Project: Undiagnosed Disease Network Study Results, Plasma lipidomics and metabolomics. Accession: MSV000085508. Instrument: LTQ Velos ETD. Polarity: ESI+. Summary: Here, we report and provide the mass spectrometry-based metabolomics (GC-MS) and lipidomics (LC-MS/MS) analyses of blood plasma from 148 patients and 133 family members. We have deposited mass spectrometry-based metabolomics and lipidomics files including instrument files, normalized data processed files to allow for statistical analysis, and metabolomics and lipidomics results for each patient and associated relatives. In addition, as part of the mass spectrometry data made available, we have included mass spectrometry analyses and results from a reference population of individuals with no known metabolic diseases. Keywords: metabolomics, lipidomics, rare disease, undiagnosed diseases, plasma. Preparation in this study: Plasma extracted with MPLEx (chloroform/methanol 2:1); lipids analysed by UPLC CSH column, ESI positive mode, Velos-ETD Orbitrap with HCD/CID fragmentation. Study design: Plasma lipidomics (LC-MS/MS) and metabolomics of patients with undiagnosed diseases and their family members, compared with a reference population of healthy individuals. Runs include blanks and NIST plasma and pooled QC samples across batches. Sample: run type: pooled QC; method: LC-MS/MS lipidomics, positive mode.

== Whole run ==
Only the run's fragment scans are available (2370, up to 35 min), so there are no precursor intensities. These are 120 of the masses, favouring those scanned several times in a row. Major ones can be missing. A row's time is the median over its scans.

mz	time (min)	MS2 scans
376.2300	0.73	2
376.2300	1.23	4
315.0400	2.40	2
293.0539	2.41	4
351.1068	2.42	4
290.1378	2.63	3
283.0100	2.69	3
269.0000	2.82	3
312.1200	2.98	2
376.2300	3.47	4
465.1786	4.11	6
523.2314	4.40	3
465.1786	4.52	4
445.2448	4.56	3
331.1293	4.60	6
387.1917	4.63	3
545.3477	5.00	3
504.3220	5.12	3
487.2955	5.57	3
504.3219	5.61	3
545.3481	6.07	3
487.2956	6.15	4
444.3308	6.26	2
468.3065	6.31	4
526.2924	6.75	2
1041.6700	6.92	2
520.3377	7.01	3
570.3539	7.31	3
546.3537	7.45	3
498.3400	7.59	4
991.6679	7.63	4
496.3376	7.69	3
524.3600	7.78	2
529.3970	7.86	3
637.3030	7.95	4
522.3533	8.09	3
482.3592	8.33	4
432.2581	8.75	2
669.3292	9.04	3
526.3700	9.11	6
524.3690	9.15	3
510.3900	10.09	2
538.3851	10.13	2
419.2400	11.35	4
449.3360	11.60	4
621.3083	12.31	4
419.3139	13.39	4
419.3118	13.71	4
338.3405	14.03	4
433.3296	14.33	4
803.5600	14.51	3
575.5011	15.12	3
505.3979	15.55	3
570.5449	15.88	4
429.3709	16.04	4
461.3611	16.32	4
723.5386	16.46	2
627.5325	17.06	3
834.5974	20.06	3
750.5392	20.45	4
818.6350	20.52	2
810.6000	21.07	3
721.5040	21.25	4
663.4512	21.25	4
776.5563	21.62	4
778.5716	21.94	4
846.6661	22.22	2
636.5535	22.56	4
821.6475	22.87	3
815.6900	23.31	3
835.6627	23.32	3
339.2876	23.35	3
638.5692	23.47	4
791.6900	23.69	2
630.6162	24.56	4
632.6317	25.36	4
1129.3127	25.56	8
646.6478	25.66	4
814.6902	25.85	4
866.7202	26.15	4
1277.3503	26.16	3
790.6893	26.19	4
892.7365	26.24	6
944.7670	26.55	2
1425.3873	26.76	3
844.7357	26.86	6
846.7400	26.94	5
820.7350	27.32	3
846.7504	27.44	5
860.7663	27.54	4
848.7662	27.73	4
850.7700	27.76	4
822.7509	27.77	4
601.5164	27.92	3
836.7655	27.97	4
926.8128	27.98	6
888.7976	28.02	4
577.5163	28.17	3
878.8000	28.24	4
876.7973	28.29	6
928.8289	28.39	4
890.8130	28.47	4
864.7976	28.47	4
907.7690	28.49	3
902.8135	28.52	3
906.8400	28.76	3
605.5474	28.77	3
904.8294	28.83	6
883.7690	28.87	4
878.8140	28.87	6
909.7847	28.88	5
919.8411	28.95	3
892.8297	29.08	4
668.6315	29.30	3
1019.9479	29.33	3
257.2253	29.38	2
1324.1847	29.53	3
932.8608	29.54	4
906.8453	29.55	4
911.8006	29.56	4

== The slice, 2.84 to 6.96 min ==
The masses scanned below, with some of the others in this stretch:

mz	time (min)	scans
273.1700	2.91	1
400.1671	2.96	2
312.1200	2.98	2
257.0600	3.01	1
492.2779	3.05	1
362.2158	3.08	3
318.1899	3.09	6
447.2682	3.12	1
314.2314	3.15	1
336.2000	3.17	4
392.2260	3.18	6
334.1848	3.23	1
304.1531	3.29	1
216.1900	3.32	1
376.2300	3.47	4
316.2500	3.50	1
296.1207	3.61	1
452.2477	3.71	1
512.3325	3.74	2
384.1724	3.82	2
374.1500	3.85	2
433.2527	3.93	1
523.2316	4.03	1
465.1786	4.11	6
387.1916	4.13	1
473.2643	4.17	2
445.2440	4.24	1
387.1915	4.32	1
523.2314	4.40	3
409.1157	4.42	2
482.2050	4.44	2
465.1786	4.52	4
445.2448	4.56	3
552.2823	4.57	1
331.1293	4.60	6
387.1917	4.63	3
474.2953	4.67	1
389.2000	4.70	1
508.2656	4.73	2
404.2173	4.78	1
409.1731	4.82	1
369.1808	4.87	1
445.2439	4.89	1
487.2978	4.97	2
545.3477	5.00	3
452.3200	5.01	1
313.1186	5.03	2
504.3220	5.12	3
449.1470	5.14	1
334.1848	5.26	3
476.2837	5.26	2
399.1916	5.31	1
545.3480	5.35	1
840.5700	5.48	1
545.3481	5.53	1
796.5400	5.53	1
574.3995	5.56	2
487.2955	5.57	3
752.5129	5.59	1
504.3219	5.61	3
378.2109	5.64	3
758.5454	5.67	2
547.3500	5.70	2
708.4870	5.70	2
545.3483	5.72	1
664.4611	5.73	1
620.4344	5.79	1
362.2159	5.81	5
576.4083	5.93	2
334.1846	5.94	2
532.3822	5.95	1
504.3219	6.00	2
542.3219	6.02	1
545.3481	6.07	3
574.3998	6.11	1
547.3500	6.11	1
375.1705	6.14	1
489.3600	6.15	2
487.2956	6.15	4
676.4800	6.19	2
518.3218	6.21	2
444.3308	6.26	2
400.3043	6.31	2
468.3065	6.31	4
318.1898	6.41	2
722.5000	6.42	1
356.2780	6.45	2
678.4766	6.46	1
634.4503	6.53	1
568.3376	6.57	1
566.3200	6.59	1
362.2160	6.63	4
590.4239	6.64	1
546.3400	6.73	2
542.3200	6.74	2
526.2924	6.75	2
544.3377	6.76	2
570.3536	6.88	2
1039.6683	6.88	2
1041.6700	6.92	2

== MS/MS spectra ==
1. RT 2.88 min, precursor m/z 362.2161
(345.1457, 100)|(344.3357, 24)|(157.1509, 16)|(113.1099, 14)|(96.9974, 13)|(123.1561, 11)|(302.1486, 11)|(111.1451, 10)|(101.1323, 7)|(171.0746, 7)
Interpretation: The ion is C17H32NO7+. This scan alone may not settle the call.

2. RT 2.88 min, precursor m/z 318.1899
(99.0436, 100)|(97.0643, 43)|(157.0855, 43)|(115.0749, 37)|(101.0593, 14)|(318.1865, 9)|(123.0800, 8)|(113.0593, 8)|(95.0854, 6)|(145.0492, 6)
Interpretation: Ion C15H28NO6+, likely [M+NH4]+ of C15H24O6; structure open.
Candidates for C15H24O6 [M+NH4]+, with the chance of each:
  CC=COC1C(C2COC(C)(C)O2)OC2OC(C)(C)OC21 11%
  something else 89%

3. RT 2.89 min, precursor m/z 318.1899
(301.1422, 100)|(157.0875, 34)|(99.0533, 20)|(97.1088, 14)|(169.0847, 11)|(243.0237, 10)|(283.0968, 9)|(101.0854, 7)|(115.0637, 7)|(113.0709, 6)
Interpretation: The ion is C15H28NO6+. This scan alone may not settle the call.

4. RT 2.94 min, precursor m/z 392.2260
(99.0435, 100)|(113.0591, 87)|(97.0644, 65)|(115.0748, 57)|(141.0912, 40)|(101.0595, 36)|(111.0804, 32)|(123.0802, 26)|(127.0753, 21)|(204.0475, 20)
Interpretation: Best ion formula, uncertain: C18H34NO8+.

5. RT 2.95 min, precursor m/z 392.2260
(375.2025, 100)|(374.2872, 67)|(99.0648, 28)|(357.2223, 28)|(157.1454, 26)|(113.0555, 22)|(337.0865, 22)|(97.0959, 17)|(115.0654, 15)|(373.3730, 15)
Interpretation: Best ion formula, uncertain: C19H30N5O4+. This scan alone may not settle the call.

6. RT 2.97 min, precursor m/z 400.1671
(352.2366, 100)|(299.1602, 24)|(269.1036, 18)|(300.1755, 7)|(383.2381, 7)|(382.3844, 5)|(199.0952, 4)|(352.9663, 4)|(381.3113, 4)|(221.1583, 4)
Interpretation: The ion is C21H26N3O3S+. This scan alone may not settle the call.

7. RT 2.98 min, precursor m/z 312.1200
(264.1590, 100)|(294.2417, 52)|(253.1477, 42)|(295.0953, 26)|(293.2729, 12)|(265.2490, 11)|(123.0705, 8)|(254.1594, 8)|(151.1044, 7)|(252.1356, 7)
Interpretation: Best ion formula, uncertain: C16H19NNaO4+. This ion alone may not settle the call.

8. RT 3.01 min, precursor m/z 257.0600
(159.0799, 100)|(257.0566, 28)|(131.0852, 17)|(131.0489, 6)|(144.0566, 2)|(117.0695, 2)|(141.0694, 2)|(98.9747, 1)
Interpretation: Candidate ion formulas, none certain: C12H15Cl2N2+ 0.69. Top candidate: [M+H]+ of C12H14Cl2N2.

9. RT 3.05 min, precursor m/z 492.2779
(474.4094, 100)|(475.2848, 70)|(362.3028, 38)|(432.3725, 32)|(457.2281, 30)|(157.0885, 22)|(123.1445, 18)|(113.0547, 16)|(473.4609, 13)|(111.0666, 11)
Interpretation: The ion is C23H42NO10+. This scan alone may not settle the call.

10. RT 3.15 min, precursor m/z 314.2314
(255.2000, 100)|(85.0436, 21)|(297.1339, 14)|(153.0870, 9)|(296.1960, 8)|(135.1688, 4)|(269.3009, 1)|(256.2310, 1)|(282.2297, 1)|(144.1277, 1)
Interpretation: Best ion formula, uncertain: C17H32NO4+. This scan alone may not settle the call.

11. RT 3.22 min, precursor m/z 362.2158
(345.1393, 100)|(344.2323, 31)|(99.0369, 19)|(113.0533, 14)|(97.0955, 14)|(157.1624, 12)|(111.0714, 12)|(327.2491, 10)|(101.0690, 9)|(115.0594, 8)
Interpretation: The ion is C17H32NO7+. This scan alone may not settle the call. Some main peaks are unassigned, so the spectrum may be mixed.

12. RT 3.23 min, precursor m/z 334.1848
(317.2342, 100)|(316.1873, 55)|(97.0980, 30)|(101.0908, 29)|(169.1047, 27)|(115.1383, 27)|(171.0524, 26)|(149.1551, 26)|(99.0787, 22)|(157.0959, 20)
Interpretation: The ion is C15H28NO7+. This scan alone may not settle the call. Some main peaks are unassigned, so the spectrum may be mixed.

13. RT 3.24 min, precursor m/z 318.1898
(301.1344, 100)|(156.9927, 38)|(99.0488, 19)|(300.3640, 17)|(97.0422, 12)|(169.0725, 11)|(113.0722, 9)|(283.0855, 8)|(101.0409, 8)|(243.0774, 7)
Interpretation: The ion is C15H28NO6+. This scan alone may not settle the call. Some main peaks are unassigned, so the spectrum may be mixed.

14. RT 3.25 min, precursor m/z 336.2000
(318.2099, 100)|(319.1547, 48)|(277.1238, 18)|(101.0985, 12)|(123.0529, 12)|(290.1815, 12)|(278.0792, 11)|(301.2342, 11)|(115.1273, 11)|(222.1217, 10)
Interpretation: The ion is C15H30NO7+. This ion alone may not settle the call.

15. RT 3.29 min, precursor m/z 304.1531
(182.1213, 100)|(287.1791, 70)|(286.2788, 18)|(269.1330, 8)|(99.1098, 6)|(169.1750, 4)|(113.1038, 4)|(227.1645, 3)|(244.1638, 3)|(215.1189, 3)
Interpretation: Best ion formula, uncertain: C17H22NO4+.

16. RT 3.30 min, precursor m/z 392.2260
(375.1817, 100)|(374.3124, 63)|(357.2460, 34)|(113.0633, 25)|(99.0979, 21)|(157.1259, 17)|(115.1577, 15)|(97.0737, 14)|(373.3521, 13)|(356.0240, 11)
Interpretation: No annotation.

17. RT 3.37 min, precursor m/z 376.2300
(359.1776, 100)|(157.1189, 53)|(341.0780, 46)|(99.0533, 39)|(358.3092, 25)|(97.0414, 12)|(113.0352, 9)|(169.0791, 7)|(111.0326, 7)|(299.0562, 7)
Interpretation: Best ion formula, uncertain: C18H34NO7+. This scan alone may not settle the call. Some main peaks are unassigned, so the spectrum may be mixed.

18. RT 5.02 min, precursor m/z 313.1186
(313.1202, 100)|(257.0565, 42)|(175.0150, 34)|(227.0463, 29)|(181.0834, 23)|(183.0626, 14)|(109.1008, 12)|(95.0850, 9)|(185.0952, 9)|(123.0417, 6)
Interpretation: Precursor loses C4H8 to 257.0565. Fragments with one fitting formula: 109.1008 C8H13+, 95.0850 C7H11+. Candidate ion formulas, none certain: C15H22O5P+ 0.49.

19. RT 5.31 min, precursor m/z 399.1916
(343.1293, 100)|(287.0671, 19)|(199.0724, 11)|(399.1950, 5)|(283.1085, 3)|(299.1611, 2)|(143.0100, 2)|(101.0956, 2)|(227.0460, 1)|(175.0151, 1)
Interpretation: Precursor loses C4H8 to 343.1293. Best ion formula, uncertain: C22H27N2O5+. This scan alone may not settle the call.

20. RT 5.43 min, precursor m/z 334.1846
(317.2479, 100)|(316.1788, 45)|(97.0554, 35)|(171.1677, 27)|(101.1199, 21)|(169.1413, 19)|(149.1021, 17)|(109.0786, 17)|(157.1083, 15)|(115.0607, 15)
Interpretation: The ion is C15H28NO7+. This scan alone may not settle the call.

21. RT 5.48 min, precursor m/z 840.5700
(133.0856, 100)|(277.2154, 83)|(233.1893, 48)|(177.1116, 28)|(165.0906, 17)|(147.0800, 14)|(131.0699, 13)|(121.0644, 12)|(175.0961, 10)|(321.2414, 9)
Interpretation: Fragments with one fitting formula: 133.0856 C6H13O3+, 131.0699 C6H11O3+, 121.0644 C8H9O+. Commonly read as 133.0856 (polyethylene glycol unit), though other structures fit.

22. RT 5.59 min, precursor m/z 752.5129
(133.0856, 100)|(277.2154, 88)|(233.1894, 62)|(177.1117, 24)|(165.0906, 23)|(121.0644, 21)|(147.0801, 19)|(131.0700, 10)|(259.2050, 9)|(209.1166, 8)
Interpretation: Tentatively CC(C)(C)CC(C)(C)c1ccc(OCCOCCOCCOCCOCCOCCOCCOCCOCCOCCOCCOCCO)cc1 or a related isomer (C38H70O13, [M+NH4]+).
Candidates for C38H70O13 [M+NH4]+, with the chance of each:
  CC(C)(C)CC(C)(C)c1ccc(OCCOCCOCCOCCOCCOCCOCCOCCOCCOCCOCCOCCO)cc1 42%
  CCCCCCCCc1ccc(OCCOCCOCCOCCOCCOCCOCCOCCOCCOCCOCCOCCO)cc1 17%
  something else 41%

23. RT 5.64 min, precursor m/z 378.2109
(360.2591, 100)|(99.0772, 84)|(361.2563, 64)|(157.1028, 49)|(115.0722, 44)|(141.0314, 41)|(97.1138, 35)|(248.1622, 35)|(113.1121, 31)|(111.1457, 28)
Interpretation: Best ion formula, uncertain: C17H32NO8+. This spectrum alone may not be enough to confirm it. Some main peaks are unassigned, so the spectrum may be mixed.

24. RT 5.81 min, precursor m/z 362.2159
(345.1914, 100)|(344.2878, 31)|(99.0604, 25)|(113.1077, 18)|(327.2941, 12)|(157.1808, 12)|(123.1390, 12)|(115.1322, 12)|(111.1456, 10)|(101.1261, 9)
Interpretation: The ion is C17H32NO7+. This scan alone may not settle the call.

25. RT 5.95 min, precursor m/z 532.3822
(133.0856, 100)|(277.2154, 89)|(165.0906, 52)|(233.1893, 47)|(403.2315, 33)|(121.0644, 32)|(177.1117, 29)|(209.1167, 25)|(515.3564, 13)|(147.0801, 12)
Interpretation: Precursor loses NH3 to 515.3564. Likely CC(C)(C)CC(C)(C)c1ccc(OCCOCCOCCOCCOCCOCCOCCO)cc1 (C28H50O8, [M+NH4]+). Likely class: Benzene and substituted derivatives.
Candidates for C28H50O8 [M+NH4]+, with the chance of each:
  CC(C)(C)CC(C)(C)c1ccc(OCCOCCOCCOCCOCCOCCOCCO)cc1 73%
  something else 27%

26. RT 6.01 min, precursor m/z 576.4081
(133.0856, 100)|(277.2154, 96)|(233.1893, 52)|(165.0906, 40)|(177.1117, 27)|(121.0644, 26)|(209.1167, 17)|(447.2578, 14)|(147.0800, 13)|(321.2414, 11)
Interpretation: Fragment formulas: 277.2154 C18H29O2+, 233.1893 C16H25O+, 165.0906 C10H13O2+, 133.0856 C6H13O3+. Tentatively Anapoe-X-114, CC(C)(C)CC(C)(C)c1ccc(OCCOCCOCCOCCOCCOCCOCCOCCO)cc1 (C30H54O9, [M+NH4]+). Likely class: Benzene and substituted derivatives.
Candidates for C30H54O9 [M+NH4]+, with the chance of each:
  Anapoe-X-114, CC(C)(C)CC(C)(C)c1ccc(OCCOCCOCCOCCOCCOCCOCCOCCO)cc1 61%
  something else 39%

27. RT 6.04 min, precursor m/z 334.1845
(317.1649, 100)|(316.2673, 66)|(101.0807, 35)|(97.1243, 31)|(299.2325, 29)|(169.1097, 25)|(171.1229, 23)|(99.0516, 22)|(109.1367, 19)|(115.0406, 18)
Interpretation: The ion is C15H28NO7+. This scan alone may not settle the call.

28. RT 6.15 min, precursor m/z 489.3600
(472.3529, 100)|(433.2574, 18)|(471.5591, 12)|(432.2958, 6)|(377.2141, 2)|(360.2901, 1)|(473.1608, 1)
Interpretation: Best ion formula, uncertain: C26H50NO7+. The selected precursor is its M+1 isotope peak.

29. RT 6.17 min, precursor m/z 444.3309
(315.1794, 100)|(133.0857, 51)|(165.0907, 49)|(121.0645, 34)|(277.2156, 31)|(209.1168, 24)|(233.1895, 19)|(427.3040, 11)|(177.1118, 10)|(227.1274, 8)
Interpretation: Precursor loses NH3 to 427.3040. Likely CC(C)(C)CC(C)(C)c1ccc(OCCOCCOCCOCCOCCO)cc1 (C24H42O6, [M+NH4]+). Likely class: Benzene and substituted derivatives.
Candidates for C24H42O6 [M+NH4]+, with the chance of each:
  CC(C)(C)CC(C)(C)c1ccc(OCCOCCOCCOCCOCCO)cc1 71%
  CCCCCC(C)(C)c1ccc(OCCOCCOCCOCCOCCO)cc1 4%
  something else 25%

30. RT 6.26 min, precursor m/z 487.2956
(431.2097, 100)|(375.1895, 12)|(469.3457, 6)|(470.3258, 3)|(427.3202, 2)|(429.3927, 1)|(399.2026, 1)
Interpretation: The ion is C29H44O4P+. This scan alone may not settle the call. Some main peaks are unassigned, so the spectrum may be mixed.

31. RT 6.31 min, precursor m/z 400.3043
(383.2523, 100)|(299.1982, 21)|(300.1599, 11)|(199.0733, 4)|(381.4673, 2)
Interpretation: The ion is C22H42NO5+. This scan alone may not settle the call. Some main peaks are unassigned, so the spectrum may be mixed.

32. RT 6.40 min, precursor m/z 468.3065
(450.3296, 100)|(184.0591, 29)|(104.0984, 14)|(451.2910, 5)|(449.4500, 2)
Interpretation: The ion is C22H47NO7P+. This scan alone may not settle the call. Some main peaks are unassigned, so the spectrum may be mixed.

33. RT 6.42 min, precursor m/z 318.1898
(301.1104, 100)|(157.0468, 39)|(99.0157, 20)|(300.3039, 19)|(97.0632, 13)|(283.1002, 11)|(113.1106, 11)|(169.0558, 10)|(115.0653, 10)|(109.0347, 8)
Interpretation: The ion is C15H28NO6+. This scan alone may not settle the call. Some main peaks are unassigned, so the spectrum may be mixed.

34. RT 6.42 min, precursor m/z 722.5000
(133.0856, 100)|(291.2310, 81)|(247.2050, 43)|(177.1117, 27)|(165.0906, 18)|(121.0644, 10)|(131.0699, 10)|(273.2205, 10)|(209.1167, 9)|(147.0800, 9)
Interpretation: Tentatively CCCCCCCCCc1ccc(OCCOCCOCCOCCOCCOCCOCCOCCOCCOCCOCCO)cc1 or a related isomer (C37H68O12, [M+NH4]+). Likely class: Phenol ethers.
Candidates for C37H68O12 [M+NH4]+, with the chance of each:
  CCCCCCCCCc1ccc(OCCOCCOCCOCCOCCOCCOCCOCCOCCOCCOCCO)cc1 39%
  CCCCCCC(C)(C)c1ccc(OCCOCCOCCOCCOCCOCCOCCOCCOCCOCCOCCO)cc1 5%
  CCC(C)CCC(CC)c1ccc(OCCOCCOCCOCCOCCOCCOCCOCCOCCOCCOCCO)cc1 5%
  CCCCCC(C)(CC)c1ccc(OCCOCCOCCOCCOCCOCCOCCOCCOCCOCCOCCO)cc1 4%
  something else 47%

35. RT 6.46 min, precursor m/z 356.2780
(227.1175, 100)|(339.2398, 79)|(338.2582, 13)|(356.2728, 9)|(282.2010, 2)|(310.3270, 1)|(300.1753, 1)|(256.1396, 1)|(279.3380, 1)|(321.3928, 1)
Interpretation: Best ion formula, uncertain: C20H38NO4+. This scan alone may not settle the call. Some main peaks are unassigned, so the spectrum may be mixed.

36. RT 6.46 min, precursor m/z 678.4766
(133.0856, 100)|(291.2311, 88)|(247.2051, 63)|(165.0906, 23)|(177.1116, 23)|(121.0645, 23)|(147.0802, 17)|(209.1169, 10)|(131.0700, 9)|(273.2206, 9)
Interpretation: Tentatively CCCCCCCCCc1ccc(OCCOCCOCCOCCOCCOCCOCCOCCOCCOCCO)cc1 or a related isomer (C35H64O11, [M+NH4]+). Likely class: Phenol ethers.
Candidates for C35H64O11 [M+NH4]+, with the chance of each:
  CCCCCCCCCc1ccc(OCCOCCOCCOCCOCCOCCOCCOCCOCCOCCO)cc1 34%
  CC(C)CC(C)CC(C)c1ccc(OCCOCCOCCOCCOCCOCCOCCOCCOCCOCCO)cc1 6%
  CCC(C)CCC(CC)c1ccc(OCCOCCOCCOCCOCCOCCOCCOCCOCCOCCO)cc1 6%
  CCCCCCC(C)(C)c1ccc(OCCOCCOCCOCCOCCOCCOCCOCCOCCOCCO)cc1 4%
  CC(C)CCCCCCc1ccc(OCCOCCOCCOCCOCCOCCOCCOCCOCCOCCO)cc1 3%
  something else 47%

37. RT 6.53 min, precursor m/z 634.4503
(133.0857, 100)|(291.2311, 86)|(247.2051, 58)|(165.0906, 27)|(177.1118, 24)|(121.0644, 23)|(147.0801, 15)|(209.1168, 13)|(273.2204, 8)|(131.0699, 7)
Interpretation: Tentatively Nonoxynol-9, CCCCCCCCCc1ccc(OCCOCCOCCOCCOCCOCCOCCOCCOCCO)cc1 (C33H60O10, [M+NH4]+). Likely class: Phenol ethers.
Candidates for C33H60O10 [M+NH4]+, with the chance of each:
  Nonoxynol-9, CCCCCCCCCc1ccc(OCCOCCOCCOCCOCCOCCOCCOCCOCCO)cc1 52%
  CCC(C)CCC(CC)c1ccc(OCCOCCOCCOCCOCCOCCOCCOCCOCCO)cc1 7%
  CCC(C)CC(C)(CC)c1ccc(OCCOCCOCCOCCOCCOCCOCCOCCOCCO)cc1 6%
  CCCCCCC(C)(C)c1ccc(OCCOCCOCCOCCOCCOCCOCCOCCOCCO)cc1 5%
  something else 30%

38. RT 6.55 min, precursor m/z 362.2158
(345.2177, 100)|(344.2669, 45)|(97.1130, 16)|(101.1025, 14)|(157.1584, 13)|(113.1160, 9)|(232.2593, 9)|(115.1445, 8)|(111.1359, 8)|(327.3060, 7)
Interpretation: The ion is C17H32NO7+. This scan alone may not settle the call.

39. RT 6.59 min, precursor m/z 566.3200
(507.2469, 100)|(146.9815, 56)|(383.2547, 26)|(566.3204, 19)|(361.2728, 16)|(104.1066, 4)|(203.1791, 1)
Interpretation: Precursor loses C3H9N to 507.2469. Likely the lipid LPC 20:4 (C28H50NO7P, [M+Na]+).

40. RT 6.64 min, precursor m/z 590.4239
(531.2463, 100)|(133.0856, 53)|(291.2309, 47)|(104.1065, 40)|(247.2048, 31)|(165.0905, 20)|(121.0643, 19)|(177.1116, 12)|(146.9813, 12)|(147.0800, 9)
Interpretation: Peaks explained: 291.2309 C19H31O2+, 247.2048 C17H27O+, 165.0905 C10H13O2+, 147.0800 C10H11O+, 121.0643 C8H9O+. The ion is C31H60NO9+. Likely class: Phenol ethers.

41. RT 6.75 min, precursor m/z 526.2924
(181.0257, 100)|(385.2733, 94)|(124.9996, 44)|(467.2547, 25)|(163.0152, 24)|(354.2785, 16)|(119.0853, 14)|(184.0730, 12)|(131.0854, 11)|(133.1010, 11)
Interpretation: The ion is C27H45NO7P+. Likely class: Glycerophospholipids.

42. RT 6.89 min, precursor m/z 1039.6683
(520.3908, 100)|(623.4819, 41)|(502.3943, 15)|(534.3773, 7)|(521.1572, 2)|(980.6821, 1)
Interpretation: Best ion formula, uncertain: C52H101N2O14P2+. This scan alone may not settle the call. Some main peaks are unassigned, so the spectrum may be mixed.

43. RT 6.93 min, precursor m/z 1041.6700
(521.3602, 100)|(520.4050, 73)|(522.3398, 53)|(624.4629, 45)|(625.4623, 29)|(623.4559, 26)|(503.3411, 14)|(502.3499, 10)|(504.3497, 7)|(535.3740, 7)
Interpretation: Best ion formula, uncertain: C52H101N2O14P2+. The selected precursor is its M+2 isotope peak.

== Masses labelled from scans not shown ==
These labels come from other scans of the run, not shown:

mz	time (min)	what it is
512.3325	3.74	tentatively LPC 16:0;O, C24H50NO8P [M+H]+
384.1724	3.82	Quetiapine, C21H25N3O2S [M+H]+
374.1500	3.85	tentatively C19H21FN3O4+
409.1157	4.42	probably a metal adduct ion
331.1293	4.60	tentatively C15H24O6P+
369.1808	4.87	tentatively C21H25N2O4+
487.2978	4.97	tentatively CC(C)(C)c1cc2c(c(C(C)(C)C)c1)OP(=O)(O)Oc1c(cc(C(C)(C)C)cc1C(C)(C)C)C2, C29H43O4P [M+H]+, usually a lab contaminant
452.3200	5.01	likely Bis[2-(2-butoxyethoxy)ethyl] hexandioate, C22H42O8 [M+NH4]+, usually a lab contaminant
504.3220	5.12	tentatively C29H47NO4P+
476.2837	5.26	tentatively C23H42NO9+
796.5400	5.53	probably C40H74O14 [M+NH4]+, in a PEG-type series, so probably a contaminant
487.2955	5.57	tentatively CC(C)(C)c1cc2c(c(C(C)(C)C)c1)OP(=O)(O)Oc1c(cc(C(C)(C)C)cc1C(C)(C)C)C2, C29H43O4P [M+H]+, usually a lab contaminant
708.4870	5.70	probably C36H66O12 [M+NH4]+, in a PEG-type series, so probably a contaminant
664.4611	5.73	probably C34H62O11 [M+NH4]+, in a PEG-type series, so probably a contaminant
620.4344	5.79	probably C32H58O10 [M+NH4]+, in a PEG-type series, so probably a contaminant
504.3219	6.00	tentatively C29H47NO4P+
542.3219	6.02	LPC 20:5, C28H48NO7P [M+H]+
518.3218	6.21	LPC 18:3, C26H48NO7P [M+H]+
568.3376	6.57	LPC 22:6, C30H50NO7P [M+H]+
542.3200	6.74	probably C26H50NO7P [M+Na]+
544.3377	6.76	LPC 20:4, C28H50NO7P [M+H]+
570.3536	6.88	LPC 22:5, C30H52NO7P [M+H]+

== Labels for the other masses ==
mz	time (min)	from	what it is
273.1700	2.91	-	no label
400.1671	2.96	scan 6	probably C21H26N3O3S+
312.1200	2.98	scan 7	tentatively C16H19NNaO4+
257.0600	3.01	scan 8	no label
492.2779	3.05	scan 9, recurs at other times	probably C23H42NO10+ (perhaps background, or a peak's tail)
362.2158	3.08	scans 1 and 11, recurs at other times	probably C17H32NO7+ (perhaps background, or a peak's tail)
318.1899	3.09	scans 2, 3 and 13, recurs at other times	probably C15H24O6 [M+NH4]+ (perhaps background, or a peak's tail)
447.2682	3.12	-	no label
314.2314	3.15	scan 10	tentatively C17H32NO4+
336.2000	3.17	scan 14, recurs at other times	probably C15H30NO7+ (perhaps background, or a peak's tail)
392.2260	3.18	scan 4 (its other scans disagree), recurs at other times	tentatively C18H34NO8+ (perhaps background, or a peak's tail)
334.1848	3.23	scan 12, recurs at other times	probably C15H28NO7+ (the spectrum may be mixed) (perhaps background, or a peak's tail)
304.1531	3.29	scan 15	tentatively C17H22NO4+
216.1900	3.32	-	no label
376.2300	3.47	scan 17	tentatively C18H34NO7+ (the spectrum may be mixed)
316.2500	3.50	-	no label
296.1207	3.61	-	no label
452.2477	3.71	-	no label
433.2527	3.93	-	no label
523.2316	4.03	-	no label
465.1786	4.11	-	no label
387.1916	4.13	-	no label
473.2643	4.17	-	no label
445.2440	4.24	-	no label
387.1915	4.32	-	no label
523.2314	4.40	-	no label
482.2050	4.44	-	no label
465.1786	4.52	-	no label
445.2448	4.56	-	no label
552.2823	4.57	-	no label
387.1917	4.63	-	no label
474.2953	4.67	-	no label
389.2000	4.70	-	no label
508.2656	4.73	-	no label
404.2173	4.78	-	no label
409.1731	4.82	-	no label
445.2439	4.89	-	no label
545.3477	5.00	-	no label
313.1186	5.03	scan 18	no label
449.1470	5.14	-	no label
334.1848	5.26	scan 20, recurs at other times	probably C15H28NO7+ (perhaps background, or a peak's tail)
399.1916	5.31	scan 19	tentatively C22H27N2O5+
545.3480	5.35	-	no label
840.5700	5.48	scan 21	no label
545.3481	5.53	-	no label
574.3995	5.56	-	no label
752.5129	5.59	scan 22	tentatively CC(C)(C)CC(C)(C)c1ccc(OCCOCCOCCOCCOCCOCCOCCOCCOCCOCCOCCOCCO)cc1 or an isomer, C38H70O13 [M+NH4]+, usually a lab contaminant
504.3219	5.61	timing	probably [M+NH4]+ of the molecule that gives 487.2955 (C29H43O4P), usually a lab contaminant
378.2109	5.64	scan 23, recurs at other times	tentatively C17H32NO8+ (the spectrum may be mixed) (perhaps background, or a peak's tail)
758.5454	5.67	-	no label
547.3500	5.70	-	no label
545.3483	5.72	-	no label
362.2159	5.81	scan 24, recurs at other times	probably C17H32NO7+ (perhaps background, or a peak's tail)
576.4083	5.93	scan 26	tentatively Anapoe-X-114, C30H54O9 [M+NH4]+, usually a lab contaminant
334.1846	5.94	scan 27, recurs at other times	probably C15H28NO7+ (perhaps background, or a peak's tail)
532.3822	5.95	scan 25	likely CC(C)(C)CC(C)(C)c1ccc(OCCOCCOCCOCCOCCOCCOCCO)cc1, C28H50O8 [M+NH4]+, usually a lab contaminant
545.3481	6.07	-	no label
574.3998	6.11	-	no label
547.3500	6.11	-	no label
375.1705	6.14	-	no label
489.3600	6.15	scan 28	perhaps an isotope peak of C26H50NO7+
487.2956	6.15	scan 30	probably C29H44O4P+ (the spectrum may be mixed)
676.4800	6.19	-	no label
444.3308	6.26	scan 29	likely CC(C)(C)CC(C)(C)c1ccc(OCCOCCOCCOCCOCCO)cc1, C24H42O6 [M+NH4]+, usually a lab contaminant
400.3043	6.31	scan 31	probably C22H42NO5+ (the spectrum may be mixed)
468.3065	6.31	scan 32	probably C22H47NO7P+ (the spectrum may be mixed)
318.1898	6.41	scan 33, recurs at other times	probably C15H28NO6+ (the spectrum may be mixed) (perhaps background, or a peak's tail)
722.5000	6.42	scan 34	tentatively CCCCCCCCCc1ccc(OCCOCCOCCOCCOCCOCCOCCOCCOCCOCCOCCO)cc1 or an isomer, C37H68O12 [M+NH4]+, usually a lab contaminant
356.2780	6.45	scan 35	tentatively C20H38NO4+ (the spectrum may be mixed)
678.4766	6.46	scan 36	tentatively CCCCCCCCCc1ccc(OCCOCCOCCOCCOCCOCCOCCOCCOCCOCCO)cc1 or an isomer, C35H64O11 [M+NH4]+, usually a lab contaminant
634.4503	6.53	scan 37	tentatively Nonoxynol-9, C33H60O10 [M+NH4]+, usually a lab contaminant
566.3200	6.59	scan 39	likely LPC 20:4, C28H50NO7P [M+Na]+
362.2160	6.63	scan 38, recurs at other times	probably C17H32NO7+ (perhaps background, or a peak's tail)
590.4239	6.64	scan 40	C31H60NO9+
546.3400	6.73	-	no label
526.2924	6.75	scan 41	C27H45NO7P+
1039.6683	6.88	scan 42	tentatively C52H101N2O14P2+ (the spectrum may be mixed)
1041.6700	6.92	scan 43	perhaps an isotope peak of C52H101N2O14P2+

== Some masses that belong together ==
- At 5.57 min, 2 masses probably come from one molecule, tentatively CC(C)(C)c1cc2c(c(C(C)(C)C)c1)OP(=O)(O)Oc1c(cc(C(C)(C)C)cc1C(C)(C)C)C2 (C29H43O4P), usually a lab contaminant: 487.2955 [M+H]+ and 504.3219 [M+NH4]+.